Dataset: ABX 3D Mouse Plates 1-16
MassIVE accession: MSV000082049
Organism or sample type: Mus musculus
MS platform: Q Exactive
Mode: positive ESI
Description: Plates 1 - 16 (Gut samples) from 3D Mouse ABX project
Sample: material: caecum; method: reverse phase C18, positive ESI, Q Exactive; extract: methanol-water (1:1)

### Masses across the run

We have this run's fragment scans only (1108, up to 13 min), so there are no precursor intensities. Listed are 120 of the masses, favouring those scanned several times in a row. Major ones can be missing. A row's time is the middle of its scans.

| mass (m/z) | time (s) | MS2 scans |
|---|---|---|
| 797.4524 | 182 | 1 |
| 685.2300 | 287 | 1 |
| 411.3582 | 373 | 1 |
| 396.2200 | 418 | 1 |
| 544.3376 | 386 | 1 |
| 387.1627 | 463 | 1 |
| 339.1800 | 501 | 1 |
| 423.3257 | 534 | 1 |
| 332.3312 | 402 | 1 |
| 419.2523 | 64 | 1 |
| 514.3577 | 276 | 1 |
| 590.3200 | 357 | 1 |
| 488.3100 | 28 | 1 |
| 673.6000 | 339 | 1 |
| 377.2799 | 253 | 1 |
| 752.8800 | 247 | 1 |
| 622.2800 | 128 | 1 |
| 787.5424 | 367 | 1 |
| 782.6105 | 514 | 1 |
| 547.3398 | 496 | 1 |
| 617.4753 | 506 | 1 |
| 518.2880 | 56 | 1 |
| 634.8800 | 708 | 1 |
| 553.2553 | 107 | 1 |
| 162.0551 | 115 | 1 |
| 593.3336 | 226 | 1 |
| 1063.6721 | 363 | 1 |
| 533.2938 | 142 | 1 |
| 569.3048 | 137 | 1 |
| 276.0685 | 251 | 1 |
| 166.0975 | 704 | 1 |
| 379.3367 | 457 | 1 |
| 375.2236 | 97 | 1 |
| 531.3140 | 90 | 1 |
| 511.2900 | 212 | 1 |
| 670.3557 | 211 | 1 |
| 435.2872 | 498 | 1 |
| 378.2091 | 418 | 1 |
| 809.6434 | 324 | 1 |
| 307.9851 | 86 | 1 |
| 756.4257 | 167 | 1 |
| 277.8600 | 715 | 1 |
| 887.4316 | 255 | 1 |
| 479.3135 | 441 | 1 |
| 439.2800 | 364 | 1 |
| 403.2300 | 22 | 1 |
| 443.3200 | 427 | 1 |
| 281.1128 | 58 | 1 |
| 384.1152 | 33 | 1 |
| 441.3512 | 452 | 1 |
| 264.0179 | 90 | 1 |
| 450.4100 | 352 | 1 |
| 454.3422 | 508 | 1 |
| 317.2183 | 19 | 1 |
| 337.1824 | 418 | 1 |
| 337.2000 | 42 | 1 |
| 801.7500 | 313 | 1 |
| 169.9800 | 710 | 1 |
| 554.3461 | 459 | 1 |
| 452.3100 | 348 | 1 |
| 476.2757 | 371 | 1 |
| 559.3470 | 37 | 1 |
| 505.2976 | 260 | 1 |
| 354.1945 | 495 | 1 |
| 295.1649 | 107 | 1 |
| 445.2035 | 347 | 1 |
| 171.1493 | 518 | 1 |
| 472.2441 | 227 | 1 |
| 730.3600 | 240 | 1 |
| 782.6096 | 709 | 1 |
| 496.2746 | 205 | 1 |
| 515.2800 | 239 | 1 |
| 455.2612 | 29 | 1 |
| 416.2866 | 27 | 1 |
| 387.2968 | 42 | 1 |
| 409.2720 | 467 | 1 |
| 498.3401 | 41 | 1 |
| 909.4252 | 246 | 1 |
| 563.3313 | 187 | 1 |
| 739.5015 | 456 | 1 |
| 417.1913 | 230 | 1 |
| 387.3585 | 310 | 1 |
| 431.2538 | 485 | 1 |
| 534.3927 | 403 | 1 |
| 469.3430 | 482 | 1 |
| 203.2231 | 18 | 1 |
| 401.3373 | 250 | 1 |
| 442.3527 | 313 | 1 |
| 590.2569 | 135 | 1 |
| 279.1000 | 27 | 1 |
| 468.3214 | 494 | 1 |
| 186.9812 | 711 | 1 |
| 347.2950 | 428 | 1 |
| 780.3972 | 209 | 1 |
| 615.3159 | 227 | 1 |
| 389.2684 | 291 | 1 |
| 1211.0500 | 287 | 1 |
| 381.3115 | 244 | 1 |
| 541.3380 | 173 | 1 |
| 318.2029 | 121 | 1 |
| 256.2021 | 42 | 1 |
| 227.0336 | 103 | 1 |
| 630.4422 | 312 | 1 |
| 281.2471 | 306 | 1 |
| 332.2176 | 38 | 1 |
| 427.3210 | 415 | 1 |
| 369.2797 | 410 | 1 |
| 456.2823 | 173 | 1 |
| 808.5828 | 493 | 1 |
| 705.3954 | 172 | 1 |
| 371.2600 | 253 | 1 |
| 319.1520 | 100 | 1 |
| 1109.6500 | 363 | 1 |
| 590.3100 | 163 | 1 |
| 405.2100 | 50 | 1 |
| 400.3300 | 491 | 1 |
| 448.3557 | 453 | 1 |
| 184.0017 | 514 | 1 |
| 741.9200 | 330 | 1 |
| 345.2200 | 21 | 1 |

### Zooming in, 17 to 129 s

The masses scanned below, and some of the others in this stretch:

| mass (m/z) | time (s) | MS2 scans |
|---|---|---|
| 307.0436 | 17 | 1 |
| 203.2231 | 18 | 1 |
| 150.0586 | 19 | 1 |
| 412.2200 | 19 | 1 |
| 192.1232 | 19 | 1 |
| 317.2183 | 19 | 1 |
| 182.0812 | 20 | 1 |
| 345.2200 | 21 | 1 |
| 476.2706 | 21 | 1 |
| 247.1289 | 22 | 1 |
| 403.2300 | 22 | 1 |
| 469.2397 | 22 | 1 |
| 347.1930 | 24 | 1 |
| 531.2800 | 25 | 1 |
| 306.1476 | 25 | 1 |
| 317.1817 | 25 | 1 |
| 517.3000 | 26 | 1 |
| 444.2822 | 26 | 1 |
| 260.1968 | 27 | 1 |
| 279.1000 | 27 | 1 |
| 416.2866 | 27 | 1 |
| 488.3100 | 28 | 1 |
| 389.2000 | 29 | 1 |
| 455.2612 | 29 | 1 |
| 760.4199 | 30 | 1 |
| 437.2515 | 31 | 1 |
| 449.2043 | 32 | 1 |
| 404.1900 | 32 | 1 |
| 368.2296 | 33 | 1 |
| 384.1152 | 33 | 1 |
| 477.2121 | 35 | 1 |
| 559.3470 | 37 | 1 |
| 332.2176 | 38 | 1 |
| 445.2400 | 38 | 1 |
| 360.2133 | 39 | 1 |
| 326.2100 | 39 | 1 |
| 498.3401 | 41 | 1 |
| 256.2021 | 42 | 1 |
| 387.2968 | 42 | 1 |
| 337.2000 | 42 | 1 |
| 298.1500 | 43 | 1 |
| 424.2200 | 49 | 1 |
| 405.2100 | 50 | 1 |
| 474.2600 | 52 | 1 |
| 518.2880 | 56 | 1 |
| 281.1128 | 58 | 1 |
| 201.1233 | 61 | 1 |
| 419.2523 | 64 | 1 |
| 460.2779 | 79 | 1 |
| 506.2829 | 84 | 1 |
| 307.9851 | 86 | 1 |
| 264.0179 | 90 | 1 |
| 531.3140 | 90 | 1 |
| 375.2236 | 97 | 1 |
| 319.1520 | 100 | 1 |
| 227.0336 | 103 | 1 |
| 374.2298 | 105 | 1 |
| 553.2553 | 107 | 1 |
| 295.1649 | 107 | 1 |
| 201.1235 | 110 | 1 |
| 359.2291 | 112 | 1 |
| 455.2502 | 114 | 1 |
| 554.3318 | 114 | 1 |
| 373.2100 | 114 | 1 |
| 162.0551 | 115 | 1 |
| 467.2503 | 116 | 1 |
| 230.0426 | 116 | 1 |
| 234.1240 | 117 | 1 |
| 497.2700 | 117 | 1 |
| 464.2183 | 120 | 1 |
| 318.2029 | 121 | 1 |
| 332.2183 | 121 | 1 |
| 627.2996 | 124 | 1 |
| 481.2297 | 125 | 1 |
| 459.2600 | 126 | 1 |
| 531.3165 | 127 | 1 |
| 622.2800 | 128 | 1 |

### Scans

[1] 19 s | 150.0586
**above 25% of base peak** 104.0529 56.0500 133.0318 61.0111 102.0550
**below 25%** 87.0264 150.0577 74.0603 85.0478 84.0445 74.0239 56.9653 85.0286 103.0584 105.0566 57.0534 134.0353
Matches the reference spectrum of Methionine. Formula C5H11NO2S, ion [M+H]+, structure CSCCC(N)C(=O)O. Compound class: Carboxylic acids and derivatives.
Annotated peaks:
  56.0500 C3H6N+
  61.0111 C2H5S+
  74.0239 C2H4NO2+
  74.0603 C3H8NO+
  84.0445 C4H6NO+
  85.0286 C4H5O2+
  87.0264 C4H7S+
  102.0550 C4H8NO2+
  104.0529 C4H10NS+
  133.0318 C5H9O2S+
  150.0577 precursor

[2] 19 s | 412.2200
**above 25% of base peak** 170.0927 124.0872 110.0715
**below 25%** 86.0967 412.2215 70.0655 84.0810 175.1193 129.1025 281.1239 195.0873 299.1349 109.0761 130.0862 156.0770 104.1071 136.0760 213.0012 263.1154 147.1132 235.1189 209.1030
Ion C18H30N5O6+, likely [M+H]+ of C18H29N5O6; structure open. (p = 0.96). Class: Polypeptides.
Possible structures for C18H29N5O6 [M+H]+ (probability):
  CCC(C)C(N)C(=O)NC(CCC(=O)O)C(=O)NC(Cc1cn(C)cn1)C(=O)O (in silico) 0.08
  CC(C)CC(N)C(=O)NC(CCC(=O)O)C(=O)NC(Cc1cn(C)cn1)C(=O)O (in silico) 0.06
  something else 0.86
Annotated peaks:
  70.0655 C4H8N+
  84.0810 C5H10N+
  86.0967 C5H12N+
  104.1071 C5H14NO+
  109.0761 C6H9N2+
  110.0715 C5H8N3+
  124.0872 C6H10N3+
  129.1025 C6H13N2O+
  130.0862 C6H12NO2+
  136.0760 C8H10NO+
  147.1132 C6H15N2O2+
  156.0770 C6H10N3O2+
  170.0927 C7H12N3O2+
  175.1193 C6H15N4O2+
  281.1239 C12H17N4O4+
  299.1349 C12H19N4O5+
  412.2215 precursor

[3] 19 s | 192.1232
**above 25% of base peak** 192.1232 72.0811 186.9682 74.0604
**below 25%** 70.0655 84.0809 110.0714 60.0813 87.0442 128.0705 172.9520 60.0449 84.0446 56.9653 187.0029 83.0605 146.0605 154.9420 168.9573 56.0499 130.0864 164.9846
Ion formula C8H18NO4+; adduct and structure open. (p = 0.98).
Possible structures for C8H17NO4 [M+H]+ (probability):
  CC(C)C(NC(C)C(O)O)C(=O)O 0.27
  something else 0.73
Annotated peaks:
  56.0499 C3H6N+
  60.0449 C2H6NO+
  60.0813 C3H10N+
  70.0655 C4H8N+
  72.0811 C4H10N+
  74.0604 C3H8NO+
  84.0446 C4H6NO+
  84.0809 C5H10N+
  87.0442 C4H7O2+
  128.0705 C6H10NO2+
  130.0864 C6H12NO2+
  192.1232 precursor

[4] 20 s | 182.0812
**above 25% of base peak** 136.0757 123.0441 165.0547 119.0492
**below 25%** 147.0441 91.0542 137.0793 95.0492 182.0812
C9H11NO3, seen as [M+H]+. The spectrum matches Tyrosine, NC(Cc1ccc(O)cc1)C(=O)O (MSI level 2).
Annotated peaks:
  91.0542 C7H7+
  95.0492 C6H7O+
  119.0492 C8H7O+
  123.0441 C7H7O2+
  136.0757 C8H10NO+
  147.0441 C9H7O2+
  165.0547 C9H9O3+
  182.0812 precursor

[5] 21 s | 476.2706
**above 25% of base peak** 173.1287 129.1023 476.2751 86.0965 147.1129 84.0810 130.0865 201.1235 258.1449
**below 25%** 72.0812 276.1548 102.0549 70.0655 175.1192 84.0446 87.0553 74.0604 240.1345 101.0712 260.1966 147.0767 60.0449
Ion C20H38N5O8+, likely [M+H]+ of C20H37N5O8; structure open. (p = 0.94). Class: Polypeptides.
Possible structures for C20H37N5O8 [M+H]+ (probability):
  CC(C)CC(NC(=O)C(N)CO)C(=O)NC(CCC(=O)O)C(=O)NC(CCCCN)C(=O)O (in silico) 0.06
  CCC(C)C(NC(=O)C(N)CO)C(=O)NC(CCC(=O)O)C(=O)NC(CCCCN)C(=O)O (in silico) 0.04
  CC(C)CC(N)C(=O)NC(CO)C(=O)NC(CCC(=O)O)C(=O)NC(CCCCN)C(=O)O (in silico) 0.03
  something else 0.87
Annotated peaks:
  60.0449 C2H6NO+
  70.0655 C4H8N+
  72.0812 C4H10N+
  74.0604 C3H8NO+
  84.0446 C4H6NO+
  84.0810 C5H10N+
  86.0965 C5H12N+
  87.0553 C3H7N2O+
  101.0712 C4H9N2O+
  102.0549 C4H8NO2+
  129.1023 C6H13N2O+
  130.0865 C6H12NO2+
  147.0767 C5H11N2O3+
  147.1129 C6H15N2O2+
  173.1287 C8H17N2O2+
  175.1192 C6H15N4O2+
  201.1235 C9H17N2O3+
  240.1345 C11H18N3O3+
  258.1449 C11H20N3O4+
  260.1966 C12H26N3O3+
  276.1548 C11H22N3O5+
  476.2751 precursor

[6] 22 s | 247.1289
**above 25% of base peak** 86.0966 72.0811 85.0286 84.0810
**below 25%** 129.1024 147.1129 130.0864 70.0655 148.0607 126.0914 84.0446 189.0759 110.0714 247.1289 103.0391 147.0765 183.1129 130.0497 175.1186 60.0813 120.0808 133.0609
Ion C10H19N2O5+, likely [M+H]+ of C10H18N2O5; structure open. (p = 0.95).
Annotated peaks:
  70.0655 C4H8N+
  72.0811 C4H10N+
  84.0446 C4H6NO+
  84.0810 C5H10N+
  85.0286 C4H5O2+
  86.0966 C5H12N+
  103.0391 C4H7O3+
  126.0914 C7H12NO+
  129.1024 C6H13N2O+
  130.0864 C6H12NO2+
  147.1129 C6H15N2O2+
  148.0607 C5H10NO4+
  189.0759 C8H13O5+
  247.1289 precursor

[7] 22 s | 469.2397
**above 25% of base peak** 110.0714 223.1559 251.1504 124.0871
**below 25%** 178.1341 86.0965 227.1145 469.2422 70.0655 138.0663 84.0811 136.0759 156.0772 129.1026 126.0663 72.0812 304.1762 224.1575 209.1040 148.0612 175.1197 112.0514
Ion C20H33N6O7+, likely [M+H]+ of C20H32N6O7; structure open. (p = 0.99). Class: Polypeptides.
Possible structures for C20H32N6O7 [M+H]+ (probability):
  CC(C)CC(N)C(=O)NC(Cc1cnc[nH]1)C(=O)NC(C)C(=O)NC(CCC(=O)O)C(=O)O (in silico) 0.08
  CCC(C)C(N)C(=O)NC(Cc1cnc[nH]1)C(=O)NC(C)C(=O)NC(CCC(=O)O)C(=O)O (in silico) 0.04
  CCC(C)C(NC(=O)C(N)Cc1cnc[nH]1)C(=O)NC(C)C(=O)NC(CCC(=O)O)C(=O)O (in silico) 0.03
  something else 0.85
Annotated peaks:
  70.0655 C4H8N+
  72.0812 C4H10N+
  84.0811 C5H10N+
  86.0965 C5H12N+
  110.0714 C5H8N3+
  124.0871 C6H10N3+
  126.0663 C5H8N3O+
  129.1026 C6H13N2O+
  136.0759 C8H10NO+
  138.0663 C6H8N3O+
  156.0772 C6H10N3O2+
  178.1341 C10H16N3+
  209.1040 C9H13N4O2+
  223.1559 C11H19N4O+
  227.1145 C9H15N4O3+
  251.1504 C12H19N4O2+
  469.2422 precursor

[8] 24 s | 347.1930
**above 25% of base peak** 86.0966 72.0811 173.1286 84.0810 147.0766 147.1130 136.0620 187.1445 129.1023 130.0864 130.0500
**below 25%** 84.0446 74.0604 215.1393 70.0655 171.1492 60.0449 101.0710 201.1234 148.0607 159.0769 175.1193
Ion C14H27N4O6+, likely [M+H]+ of C14H26N4O6; structure open. (p = 0.99). Class: Polypeptides.
Annotated peaks:
  60.0449 C2H6NO+
  70.0655 C4H8N+
  72.0811 C4H10N+
  74.0604 C3H8NO+
  84.0446 C4H6NO+
  84.0810 C5H10N+
  86.0966 C5H12N+
  101.0710 C4H9N2O+
  129.1023 C6H13N2O+
  130.0500 C5H8NO3+
  130.0864 C6H12NO2+
  147.0766 C5H11N2O3+
  147.1130 C6H15N2O2+
  148.0607 C5H10NO4+
  159.0769 C6H11N2O3+
  171.1492 C9H19N2O+
  173.1286 C8H17N2O2+
  175.1193 C6H15N4O2+
  187.1445 C9H19N2O2+
  201.1234 C9H17N2O3+
  215.1393 C10H19N2O3+

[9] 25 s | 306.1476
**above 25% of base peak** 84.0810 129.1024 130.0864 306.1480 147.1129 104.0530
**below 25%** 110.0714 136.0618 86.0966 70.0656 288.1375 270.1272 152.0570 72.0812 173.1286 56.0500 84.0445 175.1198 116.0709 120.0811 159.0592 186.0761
Ion C12H24N3O4S+, likely [M+H]+ of C12H23N3O4S; structure open. (p = 0.95). Class: Carboxylic acids and derivatives.
Possible structures for C12H23N3O4S [M+H]+ (probability):
  CSCCC(NC=O)C(=O)NC(CCCCN)C(=O)O (in silico) 0.20
  something else 0.80
Annotated peaks:
  56.0500 C3H6N+
  70.0656 C4H8N+
  72.0812 C4H10N+
  84.0445 C4H6NO+
  84.0810 C5H10N+
  86.0966 C5H12N+
  104.0530 C4H10NS+
  110.0714 C5H8N3+
  116.0709 C5H10NO2+
  120.0811 C8H10N+
  129.1024 C6H13N2O+
  130.0864 C6H12NO2+
  147.1129 C6H15N2O2+
  159.0592 C6H11N2OS+
  173.1286 C8H17N2O2+
  186.0761 C8H12NO4+
  270.1272 C12H20N3O2S+
  288.1375 C12H22N3O3S+
  306.1480 precursor

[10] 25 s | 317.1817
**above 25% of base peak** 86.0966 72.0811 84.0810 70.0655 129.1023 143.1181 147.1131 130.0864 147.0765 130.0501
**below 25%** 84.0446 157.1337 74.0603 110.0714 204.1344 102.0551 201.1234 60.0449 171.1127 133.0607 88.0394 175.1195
Ion C13H25N4O5+, likely [M+H]+ of C13H24N4O5; structure open. (p = 0.96).
Annotated peaks:
  60.0449 C2H6NO+
  70.0655 C4H8N+
  72.0811 C4H10N+
  74.0603 C3H8NO+
  84.0446 C4H6NO+
  84.0810 C5H10N+
  86.0966 C5H12N+
  88.0394 C3H6NO2+
  102.0551 C4H8NO2+
  110.0714 C5H8N3+
  129.1023 C6H13N2O+
  130.0501 C5H8NO3+
  130.0864 C6H12NO2+
  133.0607 C4H9N2O3+
  143.1181 C7H15N2O+
  147.0765 C5H11N2O3+
  147.1131 C6H15N2O2+
  157.1337 C8H17N2O+
  171.1127 C8H15N2O2+
  175.1195 C6H15N4O2+
  201.1234 C9H17N2O3+
  204.1344 C8H18N3O3+

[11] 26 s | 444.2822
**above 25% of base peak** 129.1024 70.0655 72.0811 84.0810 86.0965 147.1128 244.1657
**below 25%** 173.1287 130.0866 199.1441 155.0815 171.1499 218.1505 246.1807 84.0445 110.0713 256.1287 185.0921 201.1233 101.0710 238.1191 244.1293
Ion C20H38N5O6+, likely [M+H]+ of C20H37N5O6; structure open. (p = 0.96).
Annotated peaks:
  70.0655 C4H8N+
  72.0811 C4H10N+
  84.0445 C4H6NO+
  84.0810 C5H10N+
  86.0965 C5H12N+
  101.0710 C4H9N2O+
  110.0713 C5H8N3+
  129.1024 C6H13N2O+
  130.0866 C6H12NO2+
  147.1128 C6H15N2O2+
  155.0815 C7H11N2O2+
  171.1499 C9H19N2O+
  173.1287 C8H17N2O2+
  185.0921 C8H13N2O3+
  199.1441 C10H19N2O2+
  201.1233 C9H17N2O3+
  218.1505 C9H20N3O3+
  238.1191 C11H16N3O3+
  244.1293 C10H18N3O4+
  244.1657 C11H22N3O3+
  246.1807 C11H24N3O3+
  256.1287 C11H18N3O4+

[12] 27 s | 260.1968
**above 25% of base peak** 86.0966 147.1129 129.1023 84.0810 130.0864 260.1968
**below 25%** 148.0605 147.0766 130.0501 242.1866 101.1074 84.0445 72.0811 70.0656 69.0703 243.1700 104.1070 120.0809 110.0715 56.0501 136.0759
Ion formula C12H26N3O3+; adduct and structure open. (p = 1.00). Class: Carboxylic acids and derivatives.
Annotated peaks:
  84.0445 C4H6NO+
  84.0810 C5H10N+
  86.0966 C5H12N+
  101.1074 C5H13N2+
  129.1023 C6H13N2O+
  130.0501 C5H8NO3+
  130.0864 C6H12NO2+
  147.0766 C5H11N2O3+
  147.1129 C6H15N2O2+
  242.1866 C12H24N3O2+
  260.1968 precursor

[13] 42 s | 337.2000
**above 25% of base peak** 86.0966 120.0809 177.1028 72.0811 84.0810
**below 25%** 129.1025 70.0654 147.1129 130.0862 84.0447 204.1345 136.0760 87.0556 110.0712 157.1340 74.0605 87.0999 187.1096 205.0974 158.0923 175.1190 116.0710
By mass alone: 157.1340 C8H17N2O+, 147.1129 C6H15N2O2+, 136.0760 C8H10NO+, 130.0862 C6H12NO2+, 129.1025 C6H13N2O+, 120.0809 C8H10N+, 110.0712 C5H8N3+, 87.0556 C3H7N2O+, 86.0966 C5H12N+, 84.0810 C5H10N+, 84.0447 C4H6NO+, 74.0605 C3H8NO+, 72.0811 C4H10N+, 70.0654 C4H8N+. Formula: undetermined. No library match.

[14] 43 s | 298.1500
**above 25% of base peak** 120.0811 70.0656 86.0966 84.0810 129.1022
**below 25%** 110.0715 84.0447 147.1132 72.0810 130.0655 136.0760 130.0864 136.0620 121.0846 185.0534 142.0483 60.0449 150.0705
By mass alone: 147.1132 C6H15N2O2+, 136.0620 C5H6N5+, 130.0864 C6H12NO2+, 129.1022 C6H13N2O+, 110.0715 C5H8N3+, 86.0966 C5H12N+, 84.0810 C5H10N+, 84.0447 C4H6NO+, 72.0810 C4H10N+, 70.0656 C4H8N+. Tentative formulas, best first: C11H24NO8+, score 0.36; C12H20N5O4+, score 0.09. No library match.

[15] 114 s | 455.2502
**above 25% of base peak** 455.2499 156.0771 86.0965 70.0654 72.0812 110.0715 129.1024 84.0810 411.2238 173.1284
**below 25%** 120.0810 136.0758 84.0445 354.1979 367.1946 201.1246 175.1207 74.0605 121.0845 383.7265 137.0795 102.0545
Ion formula probably C21H35N4O7+. Another ion of the same compound would help confirm this. (p = 0.79).
Annotated peaks:
  70.0654 C4H8N+
  72.0812 C4H10N+
  74.0605 C3H8NO+
  84.0445 C4H6NO+
  84.0810 C5H10N+
  86.0965 C5H12N+
  102.0545 C4H8NO2+
  110.0715 C5H8N3+
  120.0810 C8H10N+
  129.1024 C6H13N2O+
  136.0758 C8H10NO+
  156.0771 C6H10N3O2+
  173.1284 C8H17N2O2+
  201.1246 C9H17N2O3+
  411.2238 C19H31N4O6+
  455.2499 precursor

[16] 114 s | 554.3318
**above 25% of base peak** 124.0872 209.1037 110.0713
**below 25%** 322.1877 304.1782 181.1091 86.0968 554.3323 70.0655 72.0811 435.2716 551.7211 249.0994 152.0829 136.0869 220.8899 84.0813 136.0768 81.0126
Ion C25H44N7O7+, likely [M+H]+ of C25H43N7O7; structure open. (p = 0.78).
Annotated peaks:
  70.0655 C4H8N+
  72.0811 C4H10N+
  86.0968 C5H12N+
  110.0713 C5H8N3+
  124.0872 C6H10N3+
  136.0869 C7H10N3+
  152.0829 C7H10N3O+
  181.1091 C8H13N4O+
  209.1037 C9H13N4O2+
  249.0994 C11H13N4O3+
  304.1782 C15H22N5O2+
  435.2716 C21H35N6O4+
  554.3323 precursor

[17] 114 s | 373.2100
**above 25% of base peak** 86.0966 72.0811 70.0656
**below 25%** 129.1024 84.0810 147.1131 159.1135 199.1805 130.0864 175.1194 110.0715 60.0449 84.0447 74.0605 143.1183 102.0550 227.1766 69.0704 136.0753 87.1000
By mass alone: 159.1135 C7H15N2O2+, 147.1131 C6H15N2O2+, 130.0864 C6H12NO2+, 129.1024 C6H13N2O+, 110.0715 C5H8N3+, 86.0966 C5H12N+, 84.0810 C5H10N+, 84.0447 C4H6NO+, 72.0811 C4H10N+, 70.0656 C4H8N+, 60.0449 C2H6NO+. Formula: undetermined. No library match.

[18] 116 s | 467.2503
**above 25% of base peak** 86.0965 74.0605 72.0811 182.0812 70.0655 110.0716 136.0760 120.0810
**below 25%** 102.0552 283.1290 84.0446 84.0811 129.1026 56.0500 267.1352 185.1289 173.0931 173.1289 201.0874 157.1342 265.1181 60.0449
Ion formula probably C22H35N4O7+. (p = 0.56).
Annotated peaks:
  56.0500 C3H6N+
  60.0449 C2H6NO+
  70.0655 C4H8N+
  72.0811 C4H10N+
  74.0605 C3H8NO+
  84.0446 C4H6NO+
  84.0811 C5H10N+
  86.0965 C5H12N+
  102.0552 C4H8NO2+
  110.0716 C5H8N3+
  120.0810 C8H10N+
  129.1026 C6H13N2O+
  136.0760 C8H10NO+
  157.1342 C8H17N2O+
  173.0931 C7H13N2O3+
  173.1289 C8H17N2O2+
  182.0812 C9H12NO3+
  185.1289 C9H17N2O2+
  201.0874 C8H13N2O4+
  265.1181 C13H17N2O4+
  267.1352 C13H19N2O4+
  283.1290 C13H19N2O5+

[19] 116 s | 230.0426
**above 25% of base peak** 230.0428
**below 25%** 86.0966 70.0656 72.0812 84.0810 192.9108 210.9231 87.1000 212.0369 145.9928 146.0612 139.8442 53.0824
Ion formula C10H9NNaO4+; adduct and structure open. Another ion of the same compound would help confirm this.

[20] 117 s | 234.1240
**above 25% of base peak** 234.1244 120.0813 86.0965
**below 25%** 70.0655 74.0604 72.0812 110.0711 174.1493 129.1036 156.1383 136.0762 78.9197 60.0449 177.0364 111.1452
Ion formula probably C12H16N3O2+. (p = 0.56).
Annotated peaks:
  60.0449 C2H6NO+
  70.0655 C4H8N+
  72.0812 C4H10N+
  74.0604 C3H8NO+
  86.0965 C5H12N+
  110.0711 C5H8N3+
  120.0813 C8H10N+
  136.0762 C8H10NO+
  234.1244 precursor

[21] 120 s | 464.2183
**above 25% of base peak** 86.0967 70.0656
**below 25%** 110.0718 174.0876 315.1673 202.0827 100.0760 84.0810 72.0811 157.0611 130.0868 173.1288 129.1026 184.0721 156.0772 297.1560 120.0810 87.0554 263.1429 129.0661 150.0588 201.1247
Ion C18H34N5O7S+, likely [M+H]+ of C18H33N5O7S; structure open. (p = 0.83). Class: Polypeptides.
Possible structures for C18H33N5O7S [M+H]+ (probability):
  CCC(C)C(NC(=O)C(CO)NC(=O)C(N)CC(N)=O)C(=O)NC(CCSC)C(=O)O (in silico) 0.10
  CSCCC(NC(=O)C(CC(C)C)NC(=O)C(CO)NC(=O)C(N)CC(N)=O)C(=O)O (in silico) 0.06
  something else 0.84
Annotated peaks:
  70.0656 C4H8N+
  72.0811 C4H10N+
  84.0810 C5H10N+
  86.0967 C5H12N+
  87.0554 C3H7N2O+
  100.0760 C5H10NO+
  110.0718 C5H8N3+
  120.0810 C8H10N+
  129.0661 C5H9N2O2+
  129.1026 C6H13N2O+
  130.0868 C6H12NO2+
  150.0588 C5H12NO2S+
  156.0772 C6H10N3O2+
  157.0611 C6H9N2O3+
  173.1288 C8H17N2O2+
  174.0876 C6H12N3O3+
  202.0827 C7H12N3O4+
  263.1429 C11H23N2O3S+
  297.1560 C13H21N4O4+
  315.1673 C13H23N4O5+

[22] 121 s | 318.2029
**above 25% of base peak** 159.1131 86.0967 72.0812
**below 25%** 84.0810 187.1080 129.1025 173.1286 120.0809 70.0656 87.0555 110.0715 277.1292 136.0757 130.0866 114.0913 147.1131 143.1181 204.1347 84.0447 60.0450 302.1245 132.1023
Ion C14H28N3O5+, likely [M+H]+ of C14H27N3O5; structure open. (p = 0.94). Class: Carboxylic acids and derivatives.
Possible structures for C14H27N3O5 [M+H]+ (probability):
  Ser-Val-Ile, CCC(C)C(NC(=O)C(NC(=O)C(N)CO)C(C)C)C(=O)O 0.20
  Ser-Val-Leu, CC(C)CC(NC(=O)C(NC(=O)C(N)CO)C(C)C)C(=O)O 0.15
  Ser-Leu-Val, CC(C)CC(NC(=O)C(N)CO)C(=O)NC(C(=O)O)C(C)C 0.07
  something else 0.58
Annotated peaks:
  60.0450 C2H6NO+
  70.0656 C4H8N+
  72.0812 C4H10N+
  84.0447 C4H6NO+
  84.0810 C5H10N+
  86.0967 C5H12N+
  87.0555 C3H7N2O+
  110.0715 C5H8N3+
  114.0913 C6H12NO+
  120.0809 C8H10N+
  129.1025 C6H13N2O+
  130.0866 C6H12NO2+
  136.0757 C8H10NO+
  143.1181 C7H15N2O+
  147.1131 C6H15N2O2+
  159.1131 C7H15N2O2+
  173.1286 C8H17N2O2+
  187.1080 C8H15N2O3+
  204.1347 C8H18N3O3+

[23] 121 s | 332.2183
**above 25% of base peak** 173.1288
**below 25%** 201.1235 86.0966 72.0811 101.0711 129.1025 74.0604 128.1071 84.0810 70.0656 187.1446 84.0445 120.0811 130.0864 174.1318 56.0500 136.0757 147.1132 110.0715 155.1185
Ion C15H30N3O5+, likely [M+H]+ of C15H29N3O5; structure open. (p = 0.97).
Possible structures for C15H29N3O5 [M+H]+ (probability):
  Thr-Val-Leu, CC(C)CC(NC(=O)C(NC(=O)C(N)C(C)O)C(C)C)C(=O)O 0.20
  Thr-Val-Ile, CCC(C)C(NC(=O)C(NC(=O)C(N)C(C)O)C(C)C)C(=O)O 0.14
  something else 0.66
Annotated peaks:
  70.0656 C4H8N+
  72.0811 C4H10N+
  74.0604 C3H8NO+
  84.0445 C4H6NO+
  84.0810 C5H10N+
  86.0966 C5H12N+
  101.0711 C4H9N2O+
  120.0811 C8H10N+
  128.1071 C7H14NO+
  129.1025 C6H13N2O+
  130.0864 C6H12NO2+
  173.1288 C8H17N2O2+
  187.1446 C9H19N2O2+
  201.1235 C9H17N2O3+

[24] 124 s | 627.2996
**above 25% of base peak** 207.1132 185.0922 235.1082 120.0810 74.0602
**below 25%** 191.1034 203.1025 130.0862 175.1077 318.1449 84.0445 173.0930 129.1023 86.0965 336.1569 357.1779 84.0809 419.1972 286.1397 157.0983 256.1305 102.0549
By mass alone: 130.0862 C6H12NO2+, 129.1023 C6H13N2O+, 120.0810 C8H10N+, 102.0549 C4H8NO2+, 86.0965 C5H12N+, 84.0809 C5H10N+, 84.0445 C4H6NO+, 74.0602 C3H8NO+. Formula: undetermined. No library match.

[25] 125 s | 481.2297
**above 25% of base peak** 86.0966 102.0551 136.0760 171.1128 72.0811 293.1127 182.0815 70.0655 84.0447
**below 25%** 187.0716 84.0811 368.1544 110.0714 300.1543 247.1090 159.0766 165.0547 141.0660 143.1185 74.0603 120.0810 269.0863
Ion C22H33N4O8+, likely [M+H]+ of C22H32N4O8; structure open. (p = 0.90). Class: Polypeptides.
Possible structures for C22H32N4O8 [M+H]+ (probability):
  CC(C)CC(N)C(=O)NCC(=O)NC(CCC(=O)O)C(=O)NC(Cc1ccc(O)cc1)C(=O)O (in silico) 0.12
  CCC(C)C(N)C(=O)NCC(=O)NC(CCC(=O)O)C(=O)NC(Cc1ccc(O)cc1)C(=O)O (in silico) 0.04
  something else 0.84
Annotated peaks:
  70.0655 C4H8N+
  72.0811 C4H10N+
  74.0603 C3H8NO+
  84.0447 C4H6NO+
  84.0811 C5H10N+
  86.0966 C5H12N+
  102.0551 C4H8NO2+
  110.0714 C5H8N3+
  120.0810 C8H10N+
  136.0760 C8H10NO+
  141.0660 C6H9N2O2+
  143.1185 C7H15N2O+
  159.0766 C6H11N2O3+
  165.0547 C9H9O3+
  171.1128 C8H15N2O2+
  182.0815 C9H12NO3+
  187.0716 C7H11N2O4+
  247.1090 C13H15N2O3+
  293.1127 C14H17N2O5+

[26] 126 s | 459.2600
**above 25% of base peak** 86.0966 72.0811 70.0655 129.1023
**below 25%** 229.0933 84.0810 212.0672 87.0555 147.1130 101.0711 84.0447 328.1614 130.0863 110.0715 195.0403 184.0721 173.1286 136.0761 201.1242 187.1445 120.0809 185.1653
Ion formula probably C24H35N4O5+. This spectrum alone may not be enough to confirm it. (p = 0.68).
Possible structures for C24H34N4O5 [M+H]+ (probability):
  CC(C)C(N)C(=O)N1CCCC1C(=O)N1CCCC1C(=O)NC(Cc1ccccc1)C(=O)O (in silico) 0.14
  something else 0.86
Annotated peaks:
  70.0655 C4H8N+
  72.0811 C4H10N+
  84.0447 C4H6NO+
  84.0810 C5H10N+
  86.0966 C5H12N+
  87.0555 C3H7N2O+
  101.0711 C4H9N2O+
  110.0715 C5H8N3+
  120.0809 C8H10N+
  129.1023 C6H13N2O+
  130.0863 C6H12NO2+
  136.0761 C8H10NO+
  147.1130 C6H15N2O2+
  173.1286 C8H17N2O2+
  185.1653 C10H21N2O+
  187.1445 C9H19N2O2+
  195.0403 C8H7N2O4+
  201.1242 C9H17N2O3+
  212.0672 C8H10N3O4+
  229.0933 C8H13N4O4+

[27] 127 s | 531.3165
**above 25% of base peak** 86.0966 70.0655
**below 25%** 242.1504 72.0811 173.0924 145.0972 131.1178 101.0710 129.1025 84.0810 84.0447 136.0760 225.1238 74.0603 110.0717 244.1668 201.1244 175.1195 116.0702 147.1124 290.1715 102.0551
Ion formula probably C23H43N6O8+. (p = 0.65).
Annotated peaks:
  70.0655 C4H8N+
  72.0811 C4H10N+
  74.0603 C3H8NO+
  84.0447 C4H6NO+
  84.0810 C5H10N+
  86.0966 C5H12N+
  101.0710 C4H9N2O+
  110.0717 C5H8N3+
  116.0702 C5H10NO2+
  129.1025 C6H13N2O+
  131.1178 C6H15N2O+
  136.0760 C8H10NO+
  145.0972 C6H13N2O2+
  173.0924 C7H13N2O3+
  175.1195 C6H15N4O2+
  201.1244 C9H17N2O3+
  225.1238 C11H17N2O3+
  242.1504 C11H20N3O3+
  244.1668 C11H22N3O3+

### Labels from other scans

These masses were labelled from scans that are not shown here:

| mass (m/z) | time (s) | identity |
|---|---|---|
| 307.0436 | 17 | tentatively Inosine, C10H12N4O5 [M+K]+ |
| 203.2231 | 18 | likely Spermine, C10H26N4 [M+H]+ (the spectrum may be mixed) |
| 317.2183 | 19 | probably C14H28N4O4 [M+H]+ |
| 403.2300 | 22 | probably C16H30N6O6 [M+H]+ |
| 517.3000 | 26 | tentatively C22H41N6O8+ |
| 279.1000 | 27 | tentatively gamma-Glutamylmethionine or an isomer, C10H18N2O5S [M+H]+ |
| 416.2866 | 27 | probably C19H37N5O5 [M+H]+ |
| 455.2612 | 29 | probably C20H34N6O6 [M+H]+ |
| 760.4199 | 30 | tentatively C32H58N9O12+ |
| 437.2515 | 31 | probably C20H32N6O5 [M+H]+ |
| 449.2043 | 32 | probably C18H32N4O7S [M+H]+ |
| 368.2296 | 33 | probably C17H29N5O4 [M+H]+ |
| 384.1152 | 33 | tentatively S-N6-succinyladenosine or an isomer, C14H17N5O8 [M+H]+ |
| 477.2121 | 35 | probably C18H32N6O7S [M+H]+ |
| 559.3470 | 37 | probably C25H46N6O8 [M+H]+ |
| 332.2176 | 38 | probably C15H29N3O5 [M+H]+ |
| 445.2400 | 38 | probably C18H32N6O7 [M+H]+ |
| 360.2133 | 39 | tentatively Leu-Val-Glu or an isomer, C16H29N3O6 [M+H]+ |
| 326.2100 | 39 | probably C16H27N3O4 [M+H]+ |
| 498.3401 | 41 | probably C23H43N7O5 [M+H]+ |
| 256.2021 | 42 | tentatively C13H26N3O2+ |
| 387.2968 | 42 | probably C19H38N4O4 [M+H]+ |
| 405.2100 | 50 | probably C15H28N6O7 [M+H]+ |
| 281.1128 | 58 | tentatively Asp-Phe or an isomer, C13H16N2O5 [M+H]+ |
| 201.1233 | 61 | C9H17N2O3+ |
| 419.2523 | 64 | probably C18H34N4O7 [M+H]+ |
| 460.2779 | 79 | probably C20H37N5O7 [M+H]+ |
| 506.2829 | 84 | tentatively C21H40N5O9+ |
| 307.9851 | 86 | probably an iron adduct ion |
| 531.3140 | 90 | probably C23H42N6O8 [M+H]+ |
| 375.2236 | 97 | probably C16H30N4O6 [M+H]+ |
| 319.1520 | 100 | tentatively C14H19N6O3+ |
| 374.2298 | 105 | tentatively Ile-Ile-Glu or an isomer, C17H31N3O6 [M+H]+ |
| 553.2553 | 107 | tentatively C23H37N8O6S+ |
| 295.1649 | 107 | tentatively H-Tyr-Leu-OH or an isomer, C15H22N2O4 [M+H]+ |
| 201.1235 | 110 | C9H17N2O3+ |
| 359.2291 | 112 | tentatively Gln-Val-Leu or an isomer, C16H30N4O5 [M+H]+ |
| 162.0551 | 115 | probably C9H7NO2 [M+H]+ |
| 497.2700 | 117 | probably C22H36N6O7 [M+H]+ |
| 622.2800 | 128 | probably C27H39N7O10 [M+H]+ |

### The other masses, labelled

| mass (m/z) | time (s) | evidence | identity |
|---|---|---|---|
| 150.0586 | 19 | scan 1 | putatively Methionine, C5H11NO2S [M+H]+ |
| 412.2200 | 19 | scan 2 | probably C18H29N5O6 [M+H]+ |
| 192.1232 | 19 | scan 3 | C8H18NO4+ |
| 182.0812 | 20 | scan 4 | putatively Tyrosine, C9H11NO3 [M+H]+ |
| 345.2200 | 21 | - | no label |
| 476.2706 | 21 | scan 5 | probably C20H37N5O8 [M+H]+ |
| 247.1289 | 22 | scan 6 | probably C10H18N2O5 [M+H]+ |
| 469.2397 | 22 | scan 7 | probably C20H32N6O7 [M+H]+ |
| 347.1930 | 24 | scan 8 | probably C14H26N4O6 [M+H]+ |
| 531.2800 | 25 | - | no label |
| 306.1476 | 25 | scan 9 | probably C12H23N3O4S [M+H]+ |
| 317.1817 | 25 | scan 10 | probably C13H24N4O5 [M+H]+ |
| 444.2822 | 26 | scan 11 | probably C20H37N5O6 [M+H]+ |
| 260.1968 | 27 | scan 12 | C12H26N3O3+ |
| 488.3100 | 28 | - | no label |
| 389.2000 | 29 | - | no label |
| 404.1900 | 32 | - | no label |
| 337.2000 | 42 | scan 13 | no label |
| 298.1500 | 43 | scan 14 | no label |
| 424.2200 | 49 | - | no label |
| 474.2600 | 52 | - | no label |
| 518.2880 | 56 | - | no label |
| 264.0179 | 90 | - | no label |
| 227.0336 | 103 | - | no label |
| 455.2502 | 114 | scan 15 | tentatively C21H35N4O7+ |
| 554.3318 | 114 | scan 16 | probably C25H43N7O7 [M+H]+ |
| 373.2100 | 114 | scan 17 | no label |
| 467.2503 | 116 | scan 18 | tentatively C22H35N4O7+ |
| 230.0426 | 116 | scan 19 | probably C10H9NNaO4+ |
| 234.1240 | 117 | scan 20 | tentatively C12H16N3O2+ |
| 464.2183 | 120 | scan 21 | probably C18H33N5O7S [M+H]+ |
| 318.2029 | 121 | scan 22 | probably C14H27N3O5 [M+H]+ |
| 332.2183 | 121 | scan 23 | probably C15H29N3O5 [M+H]+ |
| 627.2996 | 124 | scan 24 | no label |
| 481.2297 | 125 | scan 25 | probably C22H32N4O8 [M+H]+ |
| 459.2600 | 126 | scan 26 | tentatively C24H35N4O5+ |
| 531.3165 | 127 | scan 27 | tentatively C23H43N6O8+ |